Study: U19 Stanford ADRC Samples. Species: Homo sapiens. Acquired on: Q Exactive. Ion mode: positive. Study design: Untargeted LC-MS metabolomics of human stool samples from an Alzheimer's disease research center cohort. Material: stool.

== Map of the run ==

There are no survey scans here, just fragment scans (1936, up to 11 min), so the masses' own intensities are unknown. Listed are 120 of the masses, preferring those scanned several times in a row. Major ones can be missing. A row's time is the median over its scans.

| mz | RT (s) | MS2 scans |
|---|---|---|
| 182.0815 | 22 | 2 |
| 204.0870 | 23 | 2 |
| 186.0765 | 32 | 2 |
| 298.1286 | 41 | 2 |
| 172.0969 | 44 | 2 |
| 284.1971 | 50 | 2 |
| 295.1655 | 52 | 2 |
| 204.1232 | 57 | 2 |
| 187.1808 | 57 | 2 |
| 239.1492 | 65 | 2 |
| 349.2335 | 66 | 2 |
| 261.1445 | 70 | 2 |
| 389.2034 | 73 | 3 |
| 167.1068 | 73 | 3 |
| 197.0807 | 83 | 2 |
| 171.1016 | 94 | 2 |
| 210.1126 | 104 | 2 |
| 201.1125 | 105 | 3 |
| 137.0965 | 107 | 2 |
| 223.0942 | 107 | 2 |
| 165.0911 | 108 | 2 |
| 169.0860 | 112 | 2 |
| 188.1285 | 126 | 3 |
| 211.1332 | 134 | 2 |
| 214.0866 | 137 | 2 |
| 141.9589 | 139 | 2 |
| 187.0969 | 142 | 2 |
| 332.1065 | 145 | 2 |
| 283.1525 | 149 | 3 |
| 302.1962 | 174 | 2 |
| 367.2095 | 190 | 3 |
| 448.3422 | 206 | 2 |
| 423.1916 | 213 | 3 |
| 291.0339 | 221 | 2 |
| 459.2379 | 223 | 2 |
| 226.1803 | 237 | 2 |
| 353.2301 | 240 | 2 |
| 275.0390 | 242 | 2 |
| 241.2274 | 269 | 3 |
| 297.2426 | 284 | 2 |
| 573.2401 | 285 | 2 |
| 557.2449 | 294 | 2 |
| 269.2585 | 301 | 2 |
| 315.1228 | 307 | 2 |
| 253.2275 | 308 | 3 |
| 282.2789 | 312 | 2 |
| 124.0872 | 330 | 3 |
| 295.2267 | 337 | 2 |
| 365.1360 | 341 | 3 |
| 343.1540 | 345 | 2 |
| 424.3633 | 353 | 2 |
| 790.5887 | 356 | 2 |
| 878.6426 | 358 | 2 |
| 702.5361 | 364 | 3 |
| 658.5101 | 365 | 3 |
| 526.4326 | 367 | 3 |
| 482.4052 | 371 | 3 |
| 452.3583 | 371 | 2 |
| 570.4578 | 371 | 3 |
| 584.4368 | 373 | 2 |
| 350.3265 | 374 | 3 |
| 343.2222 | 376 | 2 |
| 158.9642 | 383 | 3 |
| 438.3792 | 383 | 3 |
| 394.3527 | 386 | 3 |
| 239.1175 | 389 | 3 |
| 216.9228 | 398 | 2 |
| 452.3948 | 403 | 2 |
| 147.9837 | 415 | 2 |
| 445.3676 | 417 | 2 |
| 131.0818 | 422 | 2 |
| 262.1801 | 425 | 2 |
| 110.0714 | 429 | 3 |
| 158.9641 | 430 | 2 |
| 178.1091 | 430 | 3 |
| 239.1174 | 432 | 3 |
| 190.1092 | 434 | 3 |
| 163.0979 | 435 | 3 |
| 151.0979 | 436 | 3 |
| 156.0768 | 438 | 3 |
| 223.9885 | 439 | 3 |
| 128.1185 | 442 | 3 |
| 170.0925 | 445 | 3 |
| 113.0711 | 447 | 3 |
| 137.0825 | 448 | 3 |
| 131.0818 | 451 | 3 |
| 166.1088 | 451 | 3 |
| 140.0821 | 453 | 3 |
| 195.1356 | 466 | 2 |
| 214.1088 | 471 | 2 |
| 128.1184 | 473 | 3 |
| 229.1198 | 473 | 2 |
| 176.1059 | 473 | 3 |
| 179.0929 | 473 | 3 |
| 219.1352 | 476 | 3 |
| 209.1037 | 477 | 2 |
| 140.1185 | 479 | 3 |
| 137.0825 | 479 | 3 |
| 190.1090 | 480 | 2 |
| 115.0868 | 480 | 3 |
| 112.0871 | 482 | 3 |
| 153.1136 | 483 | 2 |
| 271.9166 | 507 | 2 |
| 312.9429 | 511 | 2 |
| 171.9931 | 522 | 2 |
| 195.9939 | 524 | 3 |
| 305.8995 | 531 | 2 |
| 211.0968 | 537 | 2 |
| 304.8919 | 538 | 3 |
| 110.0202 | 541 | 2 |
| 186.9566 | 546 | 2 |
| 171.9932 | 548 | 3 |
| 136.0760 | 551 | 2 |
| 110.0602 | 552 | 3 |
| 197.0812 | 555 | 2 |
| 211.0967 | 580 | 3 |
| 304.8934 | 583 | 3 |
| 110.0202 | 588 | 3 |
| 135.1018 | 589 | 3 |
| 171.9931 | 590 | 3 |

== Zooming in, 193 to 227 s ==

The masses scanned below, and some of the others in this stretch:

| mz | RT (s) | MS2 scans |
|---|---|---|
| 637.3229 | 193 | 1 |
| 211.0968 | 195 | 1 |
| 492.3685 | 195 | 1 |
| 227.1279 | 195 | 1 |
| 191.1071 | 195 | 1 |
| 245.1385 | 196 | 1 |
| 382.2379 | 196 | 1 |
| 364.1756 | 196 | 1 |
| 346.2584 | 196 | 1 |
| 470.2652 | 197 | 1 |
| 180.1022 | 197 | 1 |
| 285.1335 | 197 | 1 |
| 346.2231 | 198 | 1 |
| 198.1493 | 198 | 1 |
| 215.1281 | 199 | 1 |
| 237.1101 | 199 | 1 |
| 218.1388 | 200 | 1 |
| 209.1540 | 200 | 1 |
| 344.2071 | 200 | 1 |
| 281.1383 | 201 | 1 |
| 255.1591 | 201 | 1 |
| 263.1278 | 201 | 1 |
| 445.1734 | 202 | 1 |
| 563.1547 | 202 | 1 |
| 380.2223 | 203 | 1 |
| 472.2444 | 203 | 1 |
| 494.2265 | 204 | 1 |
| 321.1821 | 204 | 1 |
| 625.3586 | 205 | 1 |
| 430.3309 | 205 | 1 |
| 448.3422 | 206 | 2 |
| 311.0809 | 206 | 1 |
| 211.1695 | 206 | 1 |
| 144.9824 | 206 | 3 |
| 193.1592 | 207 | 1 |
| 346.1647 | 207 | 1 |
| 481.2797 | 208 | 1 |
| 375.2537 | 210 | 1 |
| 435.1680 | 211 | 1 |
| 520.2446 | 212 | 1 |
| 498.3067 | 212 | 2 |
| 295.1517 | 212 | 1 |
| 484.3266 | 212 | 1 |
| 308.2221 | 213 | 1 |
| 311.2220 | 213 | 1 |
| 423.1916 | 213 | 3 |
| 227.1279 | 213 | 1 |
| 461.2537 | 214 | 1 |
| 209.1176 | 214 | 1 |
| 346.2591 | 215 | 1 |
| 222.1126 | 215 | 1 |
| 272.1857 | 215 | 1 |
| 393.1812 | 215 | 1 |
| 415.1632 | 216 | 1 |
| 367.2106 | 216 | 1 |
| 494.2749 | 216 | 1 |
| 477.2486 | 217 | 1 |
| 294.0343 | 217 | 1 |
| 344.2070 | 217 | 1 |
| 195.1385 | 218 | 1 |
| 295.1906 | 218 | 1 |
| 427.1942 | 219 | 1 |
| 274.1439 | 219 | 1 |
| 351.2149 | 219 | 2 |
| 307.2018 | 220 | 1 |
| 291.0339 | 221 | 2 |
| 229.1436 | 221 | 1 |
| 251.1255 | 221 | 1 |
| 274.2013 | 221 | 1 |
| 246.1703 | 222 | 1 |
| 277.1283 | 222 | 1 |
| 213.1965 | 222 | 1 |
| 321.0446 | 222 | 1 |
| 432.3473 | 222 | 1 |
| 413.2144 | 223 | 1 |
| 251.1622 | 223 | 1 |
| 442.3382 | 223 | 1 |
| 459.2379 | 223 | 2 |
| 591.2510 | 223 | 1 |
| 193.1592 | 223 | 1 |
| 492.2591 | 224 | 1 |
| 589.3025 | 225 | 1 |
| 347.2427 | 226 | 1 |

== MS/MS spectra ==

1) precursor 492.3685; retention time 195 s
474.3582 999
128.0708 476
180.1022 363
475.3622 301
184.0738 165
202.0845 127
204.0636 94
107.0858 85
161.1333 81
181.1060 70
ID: Ion formula probably C29H50NO5+.
Peak assignments: m/z 474.3582 C29H48NO4+ (H2O lost) | m/z 180.1022 C10H14NO2+ | m/z 161.1333 C12H17+ | m/z 128.0708 C6H10NO2+ | m/z 107.0858 C8H11+

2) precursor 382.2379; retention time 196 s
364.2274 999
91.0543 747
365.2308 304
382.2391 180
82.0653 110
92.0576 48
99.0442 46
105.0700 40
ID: C24H32NO3+; most likely C24H31NO3 as [M+H]+. No structure assigned. Class: Piperidines.
Peak assignments: m/z 382.2391 C24H32NO3+ precursor | m/z 364.2274 C24H30NO2+ (H2O lost) | m/z 105.0700 C8H9+ | m/z 99.0442 C5H7O2+ | m/z 91.0543 C7H7+ | m/z 82.0653 C5H8N+
Candidates for C24H31NO3 [M+H]+, with the chance of each: COc1cc2c(cc1OC)C(O)C(CC1CCN(Cc3ccccc3)CC1)C2: 0.40 | not listed: 0.60

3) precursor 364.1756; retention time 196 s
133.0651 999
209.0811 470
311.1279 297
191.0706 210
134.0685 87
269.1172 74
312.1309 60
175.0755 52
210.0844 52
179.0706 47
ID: C19H26NO6+; most likely C19H22O6 as [M+NH4]+. No structure assigned.
Peak assignments: m/z 311.1279 C19H19O4+ (2 H2O + NH3 lost) | m/z 269.1172 C17H17O3+ | m/z 209.0811 C11H13O4+ (C8H13NO2 lost) | m/z 191.0706 C11H11O3+ (C8H15NO3 lost) | m/z 179.0706 C10H11O3+ (C9H15NO3 lost) | m/z 175.0755 C11H11O2+ (C8H15NO4 lost) | m/z 133.0651 C9H9O+

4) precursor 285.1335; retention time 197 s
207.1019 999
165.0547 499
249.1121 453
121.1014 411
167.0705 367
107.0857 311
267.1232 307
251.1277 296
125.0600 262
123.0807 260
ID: C14H21O6+; most likely C14H20O6 as [M+H]+. No structure assigned.
Peak assignments: m/z 267.1232 C14H19O5+ (H2O lost) | m/z 249.1121 C14H17O4+ (2 H2O lost) | m/z 207.1019 C12H15O3+ (C2H6O3 lost) | m/z 167.0705 C9H11O3+ (C5H10O3 lost) | m/z 165.0547 C9H9O3+ (C5H12O3 lost) | m/z 125.0600 C7H9O2+ (C7H12O4 lost) | m/z 123.0807 C8H11O+ (C6H10O5 lost) | m/z 121.1014 C9H13+ (C5H8O6 lost) | m/z 107.0857 C8H11+ (C6H10O6 lost)
Candidates for C14H20O6 [M+H]+, with the chance of each: Cc1c(CCCC(C)O)oc(CCC(=O)O)c1C(=O)O: 0.19 | not listed: 0.81

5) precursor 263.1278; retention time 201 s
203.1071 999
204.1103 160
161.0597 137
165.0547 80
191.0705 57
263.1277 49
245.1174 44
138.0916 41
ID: Composition C15H19O4+; not identified further.
Peak assignments: m/z 263.1277 C15H19O4+ precursor | m/z 245.1174 C15H17O3+ (H2O lost) | m/z 203.1071 C13H15O2+ (C2H4O2 lost) | m/z 191.0705 C11H11O3+ (C4H8O lost) | m/z 165.0547 C9H9O3+ (C6H10O lost) | m/z 161.0597 C10H9O2+ (C5H10O2 lost)

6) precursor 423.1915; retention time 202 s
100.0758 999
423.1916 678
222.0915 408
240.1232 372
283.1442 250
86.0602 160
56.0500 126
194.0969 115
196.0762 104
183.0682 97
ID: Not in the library, but it fragments like Carvedilol (COc1ccccc1OCCNCC(O)COc1cccc2[nH]c3ccccc3c12) offset by +15.9949 = +O. So [M+H]+ of C24H26N2O5. Most simply an extra oxygen (hydroxylated or oxidized form), position undetermined. The formula is firmer than the structure.
Peak assignments: m/z 423.1916 C24H27N2O5+ precursor | m/z 283.1442 C17H19N2O2+ (C7H8O3 lost) | m/z 240.1232 C12H18NO4+ (C12H9NO lost) | m/z 222.0915 C15H12NO+ | m/z 196.0762 C13H10NO+ | m/z 194.0969 C14H12N+ | m/z 100.0758 C5H10NO+ | m/z 86.0602 C4H8NO+ | m/z 56.0500 C3H6N+

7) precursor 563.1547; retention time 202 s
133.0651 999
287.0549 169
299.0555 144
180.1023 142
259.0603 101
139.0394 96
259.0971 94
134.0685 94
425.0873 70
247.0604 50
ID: C30H27O11+; most likely C30H26O11 as [M+H]+. No structure assigned.
Peak assignments: m/z 425.0873 C22H17O9+ (C8H10O2 lost) | m/z 299.0555 C16H11O6+ | m/z 287.0549 C15H11O6+ | m/z 259.0971 C15H15O4+ | m/z 259.0603 C14H11O5+ | m/z 247.0604 C13H11O5+ | m/z 139.0394 C7H7O3+ | m/z 133.0651 C9H9O+

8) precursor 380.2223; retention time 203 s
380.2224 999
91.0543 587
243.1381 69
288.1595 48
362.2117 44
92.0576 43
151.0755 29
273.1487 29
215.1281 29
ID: Putatively donepezil (C24H29NO3, [M+H]+): COc1cc2c(cc1OC)C(=O)C(CC1CCN(Cc3ccccc3)CC1)C2.
Peak assignments: m/z 380.2224 C24H30NO3+ precursor | m/z 362.2117 C24H28NO2+ (H2O lost) | m/z 288.1595 C17H22NO3+ (*N1CCC(CC2Cc3cc(OC)c(OC)cc3C2=O)CC1) | m/z 273.1487 C17H21O3+ (C7H9N lost) | m/z 243.1381 C16H19O2+ (C8H11NO lost) | m/z 151.0755 C9H11O2+ | m/z 91.0543 C7H7+ benzyl/tropylium

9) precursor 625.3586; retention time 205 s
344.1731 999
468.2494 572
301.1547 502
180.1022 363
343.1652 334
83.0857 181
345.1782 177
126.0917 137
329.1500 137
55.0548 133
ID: C34H49N4O7+; most likely C34H48N4O7 as [M+H]+. No structure assigned. Class: Tetrapyrroles and derivatives.
Peak assignments: m/z 468.2494 C26H34N3O5+ (C8H15NO2 lost) | m/z 344.1731 C19H24N2O4+• | m/z 343.1652 C19H23N2O4+ | m/z 329.1500 C18H21N2O4+ | m/z 301.1547 C17H21N2O3+ | m/z 180.1022 C10H14NO2+ | m/z 126.0917 C7H12NO+ | m/z 83.0857 C6H11+ | m/z 55.0548 C4H7+

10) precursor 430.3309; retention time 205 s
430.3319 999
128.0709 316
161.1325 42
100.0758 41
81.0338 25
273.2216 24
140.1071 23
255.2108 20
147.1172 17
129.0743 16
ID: C27H44NO3+; most likely C27H43NO3 as [M+H]+. No structure assigned.
Peak assignments: m/z 430.3319 C27H44NO3+ precursor | m/z 273.2216 C19H29O+ (C8H15NO2 lost) | m/z 255.2108 C19H27+ (C8H17NO3 lost) | m/z 161.1325 C12H17+ | m/z 147.1172 C11H15+ | m/z 140.1071 C8H14NO+ | m/z 128.0709 C6H10NO2+ | m/z 100.0758 C5H10NO+ | m/z 81.0338 C5H5O+

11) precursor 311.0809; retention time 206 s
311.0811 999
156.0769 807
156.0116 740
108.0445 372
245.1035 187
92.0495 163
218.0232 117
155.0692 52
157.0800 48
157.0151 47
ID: C12H14N4O4S, seen as [M+H]+. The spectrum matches Sulfadimethoxine, COc1cc(NS(=O)(=O)c2ccc(N)cc2)nc(OC)n1 (MSI level 2). The spectrum does not separate it from Sulfadoxine (COc1ncnc(NS(=O)(=O)c2ccc(N)cc2)c1OC).
Peak assignments: m/z 311.0811 C12H15N4O4S+ precursor | m/z 245.1035 C12H13N4O2+ (H2O2S lost) | m/z 218.0232 C6H8N3O4S+ (C6H7N lost) | m/z 156.0769 C6H10N3O2+ (C6H5NO2S lost) | m/z 156.0116 C6H6NO2S+ (C6H9N3O2 lost) | m/z 108.0445 C6H6NO+ | m/z 92.0495 C6H6N+

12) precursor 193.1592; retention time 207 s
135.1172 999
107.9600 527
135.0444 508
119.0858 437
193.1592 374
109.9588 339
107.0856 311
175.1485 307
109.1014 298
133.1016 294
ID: Composition C13H21O+; not identified further.
Peak assignments: m/z 193.1592 C13H21O+ precursor | m/z 175.1485 C13H19+ (H2O lost) | m/z 135.1172 C10H15+ (C3H6O lost) | m/z 133.1016 C10H13+ (C3H8O lost) | m/z 119.0858 C9H11+ (C4H10O lost) | m/z 109.1014 C8H13+ (C5H8O lost) | m/z 107.0856 C8H11+ (C5H10O lost)
Candidates, with the chance of each: Ionone, CC(=O)C=CC1C(C)=CCCC1(C)C as [M+H]+: 0.14 | 4-(6,6-dimethyl-2-bicyclo[3.1.1]hept-2-enyl)butan-2-one, CC(=O)CCC1=CCC2CC1C2(C)C as [M+H]+: 0.03 | C=C1CCC(O)C(C)(C)C1CCC(C)=O as [M+H-H2O]+: 0.03 | not listed: 0.80

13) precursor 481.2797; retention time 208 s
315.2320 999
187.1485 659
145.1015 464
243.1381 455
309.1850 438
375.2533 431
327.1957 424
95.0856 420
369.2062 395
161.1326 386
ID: C26H41O8+; most likely C26H40O8 as [M+H]+. No structure assigned.
Peak assignments: m/z 375.2533 C23H35O4+ (C3H6O4 lost) | m/z 369.2062 C23H29O4+ | m/z 315.2320 C21H31O2+ (C5H10O6 lost) | m/z 243.1381 C16H19O2+ | m/z 187.1485 C14H19+ | m/z 161.1326 C12H17+ | m/z 145.1015 C11H13+ | m/z 95.0856 C7H11+

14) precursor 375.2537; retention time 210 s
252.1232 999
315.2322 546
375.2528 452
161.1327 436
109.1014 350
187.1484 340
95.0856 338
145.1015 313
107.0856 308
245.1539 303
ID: C23H35O4+; most likely C23H34O4 as [M+H]+. No structure assigned.
Peak assignments: m/z 375.2528 C23H35O4+ precursor | m/z 315.2322 C21H31O2+ (C2H4O2 lost) | m/z 245.1539 C16H21O2+ (C7H14O2 lost) | m/z 187.1484 C14H19+ (C9H16O4 lost) | m/z 161.1327 C12H17+ | m/z 145.1015 C11H13+ | m/z 109.1014 C8H13+ | m/z 107.0856 C8H11+ | m/z 95.0856 C7H11+
Candidates for C23H34O4 [M+H]+, with the chance of each: Rostafuroxin, CC12CCC(O)CC1CCC1C2CCC2(C)C(O)(c3ccoc3)CCC12O: 0.16 | not listed: 0.84

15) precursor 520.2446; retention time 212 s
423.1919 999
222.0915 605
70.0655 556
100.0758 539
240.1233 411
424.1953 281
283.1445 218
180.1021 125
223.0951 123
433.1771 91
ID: Ion formula probably C29H34N3O6+.
Peak assignments: m/z 433.1771 C25H25N2O5+ (C4H9NO lost) | m/z 423.1919 C24H27N2O5+ (C5H7NO lost) | m/z 283.1445 C17H19N2O2+ | m/z 240.1233 C12H18NO4+ | m/z 222.0915 C15H12NO+ | m/z 180.1021 C10H14NO2+ | m/z 100.0758 C5H10NO+ | m/z 70.0655 C4H8N+

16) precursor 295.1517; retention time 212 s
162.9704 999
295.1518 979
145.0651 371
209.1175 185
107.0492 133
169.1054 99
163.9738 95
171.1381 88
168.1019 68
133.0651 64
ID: Ion formula probably C14H24NaO5+. This ion alone may not settle the call.

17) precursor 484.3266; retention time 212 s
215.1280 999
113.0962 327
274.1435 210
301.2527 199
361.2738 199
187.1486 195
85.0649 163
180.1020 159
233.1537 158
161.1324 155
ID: Ion formula probably C26H46NO7+. This ion alone may not settle the call.
Peak assignments: m/z 361.2738 C23H37O3+ (C3H9NO4 lost) | m/z 301.2527 C21H33O+ (C5H13NO6 lost) | m/z 233.1537 C15H21O2+ | m/z 215.1280 C11H19O4+ | m/z 187.1486 C14H19+ | m/z 180.1020 C10H14NO2+ | m/z 161.1324 C12H17+ | m/z 113.0962 C7H13O+ | m/z 85.0649 C5H9O+

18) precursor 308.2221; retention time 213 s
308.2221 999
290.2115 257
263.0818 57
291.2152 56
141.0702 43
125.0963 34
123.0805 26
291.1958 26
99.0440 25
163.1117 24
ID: Composition C18H30NO3+; not identified further.
Peak assignments: m/z 308.2221 C18H30NO3+ precursor | m/z 291.1958 C18H27O3+ (NH3 lost) | m/z 290.2115 C18H28NO2+ (H2O lost) | m/z 163.1117 C11H15O+ (C7H15NO2 lost) | m/z 141.0702 C11H9+ | m/z 125.0963 C8H13O+ (C10H17NO2 lost) | m/z 123.0805 C8H11O+ (C10H19NO2 lost) | m/z 99.0440 C5H7O2+

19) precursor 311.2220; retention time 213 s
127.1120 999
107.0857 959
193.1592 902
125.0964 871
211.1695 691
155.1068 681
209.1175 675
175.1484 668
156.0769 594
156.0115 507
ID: Composition C18H31O4+; not identified further.
Peak assignments: m/z 211.1695 C13H23O2+ (C5H8O2 lost) | m/z 209.1175 C12H17O3+ (C6H14O lost) | m/z 193.1592 C13H21O+ (C5H10O3 lost) | m/z 175.1484 C13H19+ (C5H12O4 lost) | m/z 155.1068 C9H15O2+ (C9H16O2 lost) | m/z 127.1120 C8H15O+ (C10H16O3 lost) | m/z 125.0964 C8H13O+ (C10H18O3 lost) | m/z 107.0857 C8H11+

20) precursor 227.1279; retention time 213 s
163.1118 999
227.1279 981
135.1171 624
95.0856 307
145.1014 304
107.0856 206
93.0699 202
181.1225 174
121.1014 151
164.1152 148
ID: C12H19O4+; most likely C12H18O4 as [M+H]+. No structure assigned.
Peak assignments: m/z 227.1279 C12H19O4+ precursor | m/z 181.1225 C11H17O2+ (CH2O2 lost) | m/z 163.1118 C11H15O+ (CH2O2 + H2O lost) | m/z 145.1014 C11H13+ | m/z 135.1171 C10H15+ (C2H4O4 lost) | m/z 121.1014 C9H13+ (C3H6O4 lost) | m/z 107.0856 C8H11+ (C4H8O4 lost) | m/z 95.0856 C7H11+ (C5H8O4 lost) | m/z 93.0699 C7H9+ (C5H10O4 lost)

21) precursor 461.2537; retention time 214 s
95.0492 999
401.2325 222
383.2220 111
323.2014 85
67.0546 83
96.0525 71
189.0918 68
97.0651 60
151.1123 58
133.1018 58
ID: Composition C26H37O7+; not identified further.
Peak assignments: m/z 401.2325 C24H33O5+ (C2H4O2 lost) | m/z 383.2220 C24H31O4+ (C2H6O3 lost) | m/z 323.2014 C22H27O2+ (C4H10O5 lost) | m/z 189.0918 C12H13O2+ | m/z 151.1123 C10H15O+ | m/z 133.1018 C10H13+ | m/z 97.0651 C6H9O+ | m/z 95.0492 C6H7O+ | m/z 67.0546 C5H7+

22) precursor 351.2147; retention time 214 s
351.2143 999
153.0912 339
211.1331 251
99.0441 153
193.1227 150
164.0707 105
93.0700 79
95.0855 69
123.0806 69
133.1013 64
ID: C18H32NaO5+; most likely C18H32O5 as [M+Na]+. No structure assigned. A better scan would help confirm this.
Peak assignments: m/z 351.2143 C18H32NaO5+ precursor | m/z 211.1331 C12H19O3+ (C6H13NaO2 lost) | m/z 193.1227 C12H17O2+ | m/z 153.0912 C9H13O2+ (C9H19NaO3 lost) | m/z 133.1013 C10H13+ | m/z 123.0806 C8H11O+ | m/z 99.0441 C5H7O2+ | m/z 95.0855 C7H11+ | m/z 93.0700 C7H9+

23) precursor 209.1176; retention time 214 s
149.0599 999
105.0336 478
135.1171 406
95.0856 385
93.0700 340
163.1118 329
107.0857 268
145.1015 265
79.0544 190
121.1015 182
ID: Elutes with scan 20, and together they fit one molecule, C12H18O4, as [M+H]+ there and [M+H-H2O]+ here. So this ion is probably C12H17O3+.
Peak assignments: m/z 163.1118 C11H15O+ (CH2O2 lost) | m/z 149.0599 C9H9O2+ (C3H8O lost) | m/z 145.1015 C11H13+ (CH2O2 + H2O lost) | m/z 135.1171 C10H15+ (C2H2O3 lost) | m/z 121.1015 C9H13+ (C3H4O3 lost) | m/z 107.0857 C8H11+ (C4H6O3 lost) | m/z 105.0336 C7H5O+ (C5H12O2 lost) | m/z 95.0856 C7H11+ (C5H6O3 lost) | m/z 93.0700 C7H9+ (C5H8O3 lost) | m/z 79.0544 C6H7+ (C6H10O3 lost)

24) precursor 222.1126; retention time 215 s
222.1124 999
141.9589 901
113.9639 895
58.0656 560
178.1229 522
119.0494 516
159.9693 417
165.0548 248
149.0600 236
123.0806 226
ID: Ion formula probably C12H16NO3+.
Peak assignments: m/z 222.1124 C12H16NO3+ precursor | m/z 178.1229 C11H16NO+ (CO2 lost) | m/z 165.0548 C9H9O3+ (C3H7N lost) | m/z 149.0600 C9H9O2+ (C3H7NO lost) | m/z 123.0806 C8H11O+ (C4H5NO2 lost) | m/z 119.0494 C8H7O+ (C4H9NO2 lost) | m/z 58.0656 C3H8N+ (C9H8O3 lost)

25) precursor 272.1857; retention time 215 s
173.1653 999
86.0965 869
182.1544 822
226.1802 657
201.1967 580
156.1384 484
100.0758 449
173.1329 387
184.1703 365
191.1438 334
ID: Composition C14H26NO4+; not identified further.
Peak assignments: m/z 226.1802 C13H24NO2+ (CH2O2 lost) | m/z 191.1438 C13H19O+ | m/z 184.1703 C11H22NO+ (C3H4O3 lost) | m/z 182.1544 C11H20NO+ (C3H6O3 lost) | m/z 173.1329 C13H17+ | m/z 156.1384 C9H18NO+ (C5H8O3 lost) | m/z 100.0758 C5H10NO+ (C9H16O3 lost) | m/z 86.0965 C5H12N+ (C9H14O4 lost)

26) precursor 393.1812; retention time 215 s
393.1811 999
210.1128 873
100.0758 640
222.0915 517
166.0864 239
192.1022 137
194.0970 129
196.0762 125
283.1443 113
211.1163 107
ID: Likely Oc1ccccc1OCCNCC(O)COc1cccc2[nH]c3ccccc3c12 (C23H24N2O4, [M+H]+).
Peak assignments: m/z 393.1811 C23H25N2O4+ precursor | m/z 283.1443 C17H19N2O2+ (*CCNCC(O)COc1cccc2[nH]c3ccccc3c12) | m/z 222.0915 C15H12NO+ (C8H13NO3 lost) | m/z 210.1128 C11H16NO3+ (*CC(O)CNCCOc1ccccc1O) | m/z 196.0762 C13H10NO+ (*COc1cccc2[nH]c3ccccc3c12) | m/z 194.0970 C14H12N+ (C9H13NO4 lost) | m/z 192.1022 C11H14NO2+ | m/z 166.0864 C9H12NO2+ (*CNCCOc1ccccc1O) | m/z 100.0758 C5H10NO+
Candidates for C23H24N2O4 [M+H]+, with the chance of each: Oc1ccccc1OCCNCC(O)COc1cccc2[nH]c3ccccc3c12: 0.70 | not listed: 0.30

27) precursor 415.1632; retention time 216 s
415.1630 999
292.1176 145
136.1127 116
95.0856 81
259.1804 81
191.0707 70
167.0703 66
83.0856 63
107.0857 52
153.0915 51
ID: Elutes with scan 26, and the two masses fit one molecule, C23H24N2O4, as [M+H]+ there and [M+Na]+ here. Tentatively Oc1ccccc1OCCNCC(O)COc1cccc2[nH]c3ccccc3c12 (C23H24N2O4, [M+Na]+). This ion alone may not settle the call.
Peak assignments: m/z 415.1630 C23H24N2NaO4+ precursor | m/z 292.1176 C16H17N2NaO2+• | m/z 191.0707 C11H11O3+ | m/z 167.0703 C9H11O3+ | m/z 153.0915 C9H13O2+ | m/z 136.1127 C9H14N+ | m/z 107.0857 C8H11+ | m/z 95.0856 C7H11+ | m/z 83.0856 C6H11+

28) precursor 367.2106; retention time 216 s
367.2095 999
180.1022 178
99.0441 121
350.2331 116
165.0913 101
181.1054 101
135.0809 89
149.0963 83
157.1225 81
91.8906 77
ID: Small ions: 165.0913 C10H13O2+, 157.1225 C9H17O2+, 149.0963 C10H13O+, 135.0809 C9H11O+, 99.0441 C5H7O2+. No confident formula. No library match.

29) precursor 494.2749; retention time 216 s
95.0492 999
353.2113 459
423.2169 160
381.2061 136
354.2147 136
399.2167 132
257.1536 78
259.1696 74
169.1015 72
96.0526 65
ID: C26H40NO8+; most likely C26H36O8 as [M+NH4]+. No structure assigned. A better scan would help confirm this.
Peak assignments: m/z 423.2169 C26H31O5+ | m/z 399.2167 C24H31O5+ | m/z 381.2061 C24H29O4+ | m/z 353.2113 C23H29O3+ | m/z 259.1696 C17H23O2+ | m/z 257.1536 C17H21O2+ | m/z 169.1015 C13H13+ | m/z 95.0492 C6H7O+

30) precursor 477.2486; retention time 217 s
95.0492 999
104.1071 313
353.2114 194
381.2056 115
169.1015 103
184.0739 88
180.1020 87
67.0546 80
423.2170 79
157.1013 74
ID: Comes out with scan 29, and the two masses fit one molecule, C26H36O8, as [M+NH4]+ there and [M+H]+ here. That would make the ion C26H37O8+.
Peak assignments: m/z 423.2170 C26H31O5+ (3 H2O lost) | m/z 381.2056 C24H29O4+ | m/z 353.2114 C23H29O3+ (C3H8O5 lost) | m/z 169.1015 C13H13+ | m/z 157.1013 C12H13+ | m/z 95.0492 C6H7O+ | m/z 67.0546 C5H7+

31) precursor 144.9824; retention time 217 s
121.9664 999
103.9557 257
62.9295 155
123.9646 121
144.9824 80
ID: Reads as inorganic or metal-containing ion.

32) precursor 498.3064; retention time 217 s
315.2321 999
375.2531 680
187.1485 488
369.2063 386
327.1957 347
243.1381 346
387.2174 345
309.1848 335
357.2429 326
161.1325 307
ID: Appears at about the same time as scan 13, and the two masses fit one molecule, C26H40O8, as [M+H]+ there and [M+NH4]+ here. That would make the ion C26H44NO8+.
Peak assignments: m/z 387.2174 C23H31O5+ | m/z 375.2531 C23H35O4+ (C3H9NO4 lost) | m/z 369.2063 C23H29O4+ | m/z 357.2429 C23H33O3+ | m/z 315.2321 C21H31O2+ (C5H13NO6 lost) | m/z 243.1381 C16H19O2+ | m/z 187.1485 C14H19+ | m/z 161.1325 C12H17+

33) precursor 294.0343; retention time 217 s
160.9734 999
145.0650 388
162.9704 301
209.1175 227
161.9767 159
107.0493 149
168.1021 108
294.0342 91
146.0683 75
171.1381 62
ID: No confident formula. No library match.

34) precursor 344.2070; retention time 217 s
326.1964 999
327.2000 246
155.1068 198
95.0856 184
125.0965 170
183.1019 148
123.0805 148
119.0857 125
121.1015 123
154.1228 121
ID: Composition C17H30NO6+; not identified further.
Peak assignments: m/z 326.1964 C17H28NO5+ (H2O lost) | m/z 183.1019 C10H15O3+ (C7H15NO3 lost) | m/z 155.1068 C9H15O2+ (C8H15NO4 lost) | m/z 154.1228 C9H16NO+ (C8H14O5 lost) | m/z 125.0965 C8H13O+ | m/z 123.0805 C8H11O+ | m/z 121.1015 C9H13+ | m/z 119.0857 C9H11+ | m/z 95.0856 C7H11+

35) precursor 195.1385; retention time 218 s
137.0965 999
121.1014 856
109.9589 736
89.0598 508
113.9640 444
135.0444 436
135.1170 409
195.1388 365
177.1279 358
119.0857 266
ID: Composition C12H19O2+; not identified further.
Peak assignments: m/z 195.1388 C12H19O2+ precursor | m/z 177.1279 C12H17O+ (H2O lost) | m/z 137.0965 C9H13O+ (C3H6O lost) | m/z 135.1170 C10H15+ (C2H4O2 lost) | m/z 121.1014 C9H13+ (C3H6O2 lost) | m/z 119.0857 C9H11+ (C3H8O2 lost)

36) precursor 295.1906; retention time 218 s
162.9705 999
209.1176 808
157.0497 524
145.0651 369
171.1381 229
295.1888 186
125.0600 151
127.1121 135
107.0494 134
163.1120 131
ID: C17H27O4+; most likely C17H26O4 as [M+H]+. No structure assigned.
Peak assignments: m/z 295.1888 C17H27O4+ precursor | m/z 209.1176 C12H17O3+ (C5H10O lost) | m/z 171.1381 C10H19O2+ (C7H8O2 lost) | m/z 163.1120 C11H15O+ (C6H12O3 lost) | m/z 157.0497 C7H9O4+ (C10H18 lost) | m/z 145.0651 C10H9O+ | m/z 127.1121 C8H15O+ (C9H12O3 lost) | m/z 125.0600 C7H9O2+ (C10H18O2 lost) | m/z 107.0494 C7H7O+ (C10H20O3 lost)

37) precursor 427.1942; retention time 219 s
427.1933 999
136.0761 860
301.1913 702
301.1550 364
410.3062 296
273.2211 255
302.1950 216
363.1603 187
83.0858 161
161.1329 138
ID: Ion formula probably C19H32NaO9+. A better scan would help confirm this.

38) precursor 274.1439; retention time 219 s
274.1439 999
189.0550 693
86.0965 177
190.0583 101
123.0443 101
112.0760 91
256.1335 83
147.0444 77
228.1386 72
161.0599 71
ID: Tentatively O=C(C=CC=Cc1ccc(O)c(O)c1)N1CCCCC1 (C16H19NO3, [M+H]+).
Peak assignments: m/z 274.1439 C16H20NO3+ precursor | m/z 256.1335 C16H18NO2+ (H2O lost) | m/z 228.1386 C15H18NO+ (CH2O2 lost) | m/z 189.0550 C11H9O3+ (C5H11N lost) | m/z 161.0599 C10H9O2+ (C6H11NO lost) | m/z 147.0444 C9H7O2+ (C7H13NO lost) | m/z 123.0443 C7H7O2+ (C9H13NO lost) | m/z 112.0760 C6H10NO+ (C10H10O2 lost) | m/z 86.0965 C5H12N+ (C11H8O3 lost)
Candidates for C16H19NO3 [M+H]+, with the chance of each: O=C(C=CC=Cc1ccc(O)c(O)c1)N1CCCCC1: 0.63 | not listed: 0.37

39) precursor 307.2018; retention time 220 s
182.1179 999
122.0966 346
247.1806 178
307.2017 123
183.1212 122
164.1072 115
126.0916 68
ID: Ion formula probably C17H27N2O3+.
Peak assignments: m/z 307.2017 C17H27N2O3+ precursor | m/z 247.1806 C15H23N2O+ (C2H4O2 lost) | m/z 182.1179 C10H16NO2+ (C7H11NO lost) | m/z 164.1072 C10H14NO+ (C7H13NO2 lost) | m/z 126.0916 C7H12NO+ (C10H15NO2 lost) | m/z 122.0966 C8H12N+ (C9H15NO3 lost)

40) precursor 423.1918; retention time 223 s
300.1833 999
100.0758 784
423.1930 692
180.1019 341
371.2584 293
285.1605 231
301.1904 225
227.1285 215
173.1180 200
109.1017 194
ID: Ion formula probably C24H27N2O5+.
Peak assignments: m/z 423.1930 C24H27N2O5+ precursor | m/z 300.1833 C18H24N2O2+• | m/z 285.1605 C17H21N2O2+ (C7H6O3 lost) | m/z 227.1285 C12H19O4+ (C12H8N2O lost) | m/z 180.1019 C10H14NO2+ | m/z 173.1180 C9H17O3+ | m/z 109.1017 C8H13+ | m/z 100.0758 C5H10NO+
Candidates for C24H26N2O5 [M+H]+, with the chance of each: COc1cc(O)ccc1OCCNCC(O)COc1cccc2[nH]c3ccccc3c12: 0.24 | COc1ccccc1OCCNCC(O)COc1ccc(O)c2[nH]c3ccccc3c12: 0.10 | COc1ccc(O)cc1OCCNCC(O)COc1cccc2[nH]c3ccccc3c12: 0.09 | COc1ccccc1OCCNCC(O)COc1cccc2[nH]c3c(O)cccc3c12: 0.05 | not listed: 0.52

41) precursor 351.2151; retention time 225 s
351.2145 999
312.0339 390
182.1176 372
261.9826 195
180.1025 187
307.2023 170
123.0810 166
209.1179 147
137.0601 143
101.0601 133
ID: Small ions: 137.0601 C8H9O2+, 123.0810 C8H11O+, 101.0601 C5H9O2+. No confident formula. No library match.

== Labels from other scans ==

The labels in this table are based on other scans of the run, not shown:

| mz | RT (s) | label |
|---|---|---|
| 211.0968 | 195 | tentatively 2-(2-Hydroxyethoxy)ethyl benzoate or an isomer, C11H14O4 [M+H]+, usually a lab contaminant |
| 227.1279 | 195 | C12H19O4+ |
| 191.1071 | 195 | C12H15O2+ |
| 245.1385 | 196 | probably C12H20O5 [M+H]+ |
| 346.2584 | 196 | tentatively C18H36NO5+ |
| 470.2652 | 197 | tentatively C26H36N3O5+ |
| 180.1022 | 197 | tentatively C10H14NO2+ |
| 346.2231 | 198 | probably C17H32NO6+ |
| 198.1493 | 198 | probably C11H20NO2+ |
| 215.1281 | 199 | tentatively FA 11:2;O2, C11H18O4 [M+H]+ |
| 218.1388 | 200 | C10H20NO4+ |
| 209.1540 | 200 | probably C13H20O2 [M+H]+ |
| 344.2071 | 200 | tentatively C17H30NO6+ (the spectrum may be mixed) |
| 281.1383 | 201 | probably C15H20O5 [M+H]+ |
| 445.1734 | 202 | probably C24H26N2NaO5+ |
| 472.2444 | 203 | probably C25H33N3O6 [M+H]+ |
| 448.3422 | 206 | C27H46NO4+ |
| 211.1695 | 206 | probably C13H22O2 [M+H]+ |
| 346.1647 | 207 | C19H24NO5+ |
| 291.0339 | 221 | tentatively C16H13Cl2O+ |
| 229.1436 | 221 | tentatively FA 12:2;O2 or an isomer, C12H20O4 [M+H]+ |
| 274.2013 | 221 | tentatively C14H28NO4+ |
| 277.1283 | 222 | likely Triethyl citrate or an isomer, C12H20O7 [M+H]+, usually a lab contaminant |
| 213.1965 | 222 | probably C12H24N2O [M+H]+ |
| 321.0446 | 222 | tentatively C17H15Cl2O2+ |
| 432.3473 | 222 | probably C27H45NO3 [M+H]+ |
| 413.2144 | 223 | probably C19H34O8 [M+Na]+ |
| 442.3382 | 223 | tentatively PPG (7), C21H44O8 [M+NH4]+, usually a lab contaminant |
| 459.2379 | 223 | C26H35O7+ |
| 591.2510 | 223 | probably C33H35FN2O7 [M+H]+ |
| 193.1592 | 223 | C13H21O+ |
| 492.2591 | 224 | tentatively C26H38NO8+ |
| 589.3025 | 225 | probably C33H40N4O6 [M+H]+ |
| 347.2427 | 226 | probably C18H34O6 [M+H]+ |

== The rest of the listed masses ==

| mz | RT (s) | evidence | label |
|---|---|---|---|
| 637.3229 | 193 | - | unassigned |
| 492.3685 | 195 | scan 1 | tentatively C29H50NO5+ |
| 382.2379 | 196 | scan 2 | probably C24H31NO3 [M+H]+ |
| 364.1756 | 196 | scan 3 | probably C19H22O6 [M+NH4]+ |
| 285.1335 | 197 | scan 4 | probably C14H20O6 [M+H]+ |
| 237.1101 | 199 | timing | probably [M+Na]+ of the molecule that gives 215.1281 (tentatively FA 11:2;O2) |
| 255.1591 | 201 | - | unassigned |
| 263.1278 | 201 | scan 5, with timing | probably [M+H-H2O]+ of the molecule that gives 281.1383 (C15H20O5) |
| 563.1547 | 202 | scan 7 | probably C30H26O11 [M+H]+ |
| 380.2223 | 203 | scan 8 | putatively donepezil, C24H29NO3 [M+H]+ |
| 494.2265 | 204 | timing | probably [M+Na]+ of the molecule that gives 472.2444 (C25H33N3O6) |
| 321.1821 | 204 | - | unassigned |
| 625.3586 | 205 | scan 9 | probably C34H48N4O7 [M+H]+ |
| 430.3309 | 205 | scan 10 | probably C27H43NO3 [M+H]+ |
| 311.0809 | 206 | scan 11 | putatively Sulfadimethoxine or an isomer, C12H14N4O4S [M+H]+, often an added standard |
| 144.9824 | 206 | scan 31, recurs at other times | probably an inorganic or metal-containing ion (perhaps background, or a peak's tail) |
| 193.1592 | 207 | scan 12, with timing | probably [M+H-H2O]+ of the molecule that gives 211.1695 (C13H22O2) |
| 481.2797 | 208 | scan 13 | probably C26H40O8 [M+H]+ |
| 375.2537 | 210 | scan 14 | probably C23H34O4 [M+H]+ |
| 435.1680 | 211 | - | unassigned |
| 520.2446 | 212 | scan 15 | tentatively C29H34N3O6+ |
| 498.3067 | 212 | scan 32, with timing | probably [M+NH4]+ of the molecule that gives 481.2797 (C26H40O8) |
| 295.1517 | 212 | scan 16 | tentatively C14H24NaO5+ |
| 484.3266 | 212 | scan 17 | tentatively C26H46NO7+ |
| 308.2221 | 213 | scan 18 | C18H30NO3+ |
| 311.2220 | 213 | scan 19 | C18H31O4+ |
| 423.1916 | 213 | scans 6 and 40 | probably C24H26N2O5 [M+H]+ |
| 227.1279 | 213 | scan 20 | probably C12H18O4 [M+H]+ |
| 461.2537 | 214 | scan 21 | C26H37O7+ |
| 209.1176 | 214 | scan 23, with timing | probably [M+H-H2O]+ of the molecule that gives 227.1279 (C12H18O4) |
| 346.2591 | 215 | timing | probably [M+NH4]+ of the molecule that gives 351.2149 (C18H32O5) |
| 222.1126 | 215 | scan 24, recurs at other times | tentatively C12H16NO3+ (perhaps background, or a peak's tail) |
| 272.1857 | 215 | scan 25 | C14H26NO4+ |
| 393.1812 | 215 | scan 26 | likely Oc1ccccc1OCCNCC(O)COc1cccc2[nH]c3ccccc3c12, C23H24N2O4 [M+H]+ |
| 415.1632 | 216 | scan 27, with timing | probably [M+Na]+ of the molecule that gives 393.1812 (likely Oc1ccccc1OCCNCC(O)COc1cccc2[nH]c3ccccc3c12) |
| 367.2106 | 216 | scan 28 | unassigned |
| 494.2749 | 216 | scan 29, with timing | probably [M+NH4]+ of the molecule that gives 477.2486 (C26H36O8) |
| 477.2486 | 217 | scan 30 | probably C26H36O8 [M+H]+ |
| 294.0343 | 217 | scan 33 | unassigned |
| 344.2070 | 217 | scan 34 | C17H30NO6+ |
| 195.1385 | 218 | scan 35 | C12H19O2+ |
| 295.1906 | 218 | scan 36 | probably C17H26O4 [M+H]+ |
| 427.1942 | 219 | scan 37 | tentatively C19H32NaO9+ |
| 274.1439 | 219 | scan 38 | tentatively O=C(C=CC=Cc1ccc(O)c(O)c1)N1CCCCC1, C16H19NO3 [M+H]+ |
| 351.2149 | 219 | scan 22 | probably C18H32O5 [M+Na]+ |
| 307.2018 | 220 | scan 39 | tentatively C17H27N2O3+ |
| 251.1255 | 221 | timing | probably [M+Na]+ of the molecule that gives 229.1436 (tentatively FA 12:2;O2 or an isomer) |
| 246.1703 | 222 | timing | probably [M+NH4]+ of the molecule that gives 229.1436 (tentatively FA 12:2;O2 or an isomer) |
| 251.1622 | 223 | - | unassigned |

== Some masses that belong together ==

- At 199 s, 2 masses probably come from one molecule, tentatively FA 11:2;O2 (C11H18O4): 215.1281 [M+H]+ and 237.1101 [M+Na]+.
- At 201 s, 2 masses probably come from one molecule, C15H20O5: 281.1383 [M+H]+ and 263.1278 [M+H-H2O]+.
- At 203 s, 2 masses probably come from one molecule, C25H33N3O6: 472.2444 [M+H]+ and 494.2265 [M+Na]+.
- At 206 s, 2 masses probably come from one molecule, C13H22O2: 211.1695 [M+H]+ and 193.1592 [M+H-H2O]+.
- At 208 s, 2 masses probably come from one molecule, C26H40O8: 481.2797 [M+H]+ and 498.3067 [M+NH4]+.
- At 213 s, 2 masses probably come from one molecule, C12H18O4: 227.1279 [M+H]+ and 209.1176 [M+H-H2O]+.
- At 215 s, 2 masses probably come from one molecule, likely Oc1ccccc1OCCNCC(O)COc1cccc2[nH]c3ccccc3c12 (C23H24N2O4): 393.1812 [M+H]+ and 415.1632 [M+Na]+.
- At 217 s, 2 masses probably come from one molecule, C26H36O8: 477.2486 [M+H]+ and 494.2749 [M+NH4]+.
- At 219 s, 2 masses probably come from one molecule, C18H32O5: 351.2149 [M+Na]+ and 346.2591 [M+NH4]+.
- At 221 s, 3 masses probably come from one molecule, tentatively FA 12:2;O2 or an isomer (C12H20O4): 229.1436 [M+H]+, 251.1255 [M+Na]+ and 246.1703 [M+NH4]+.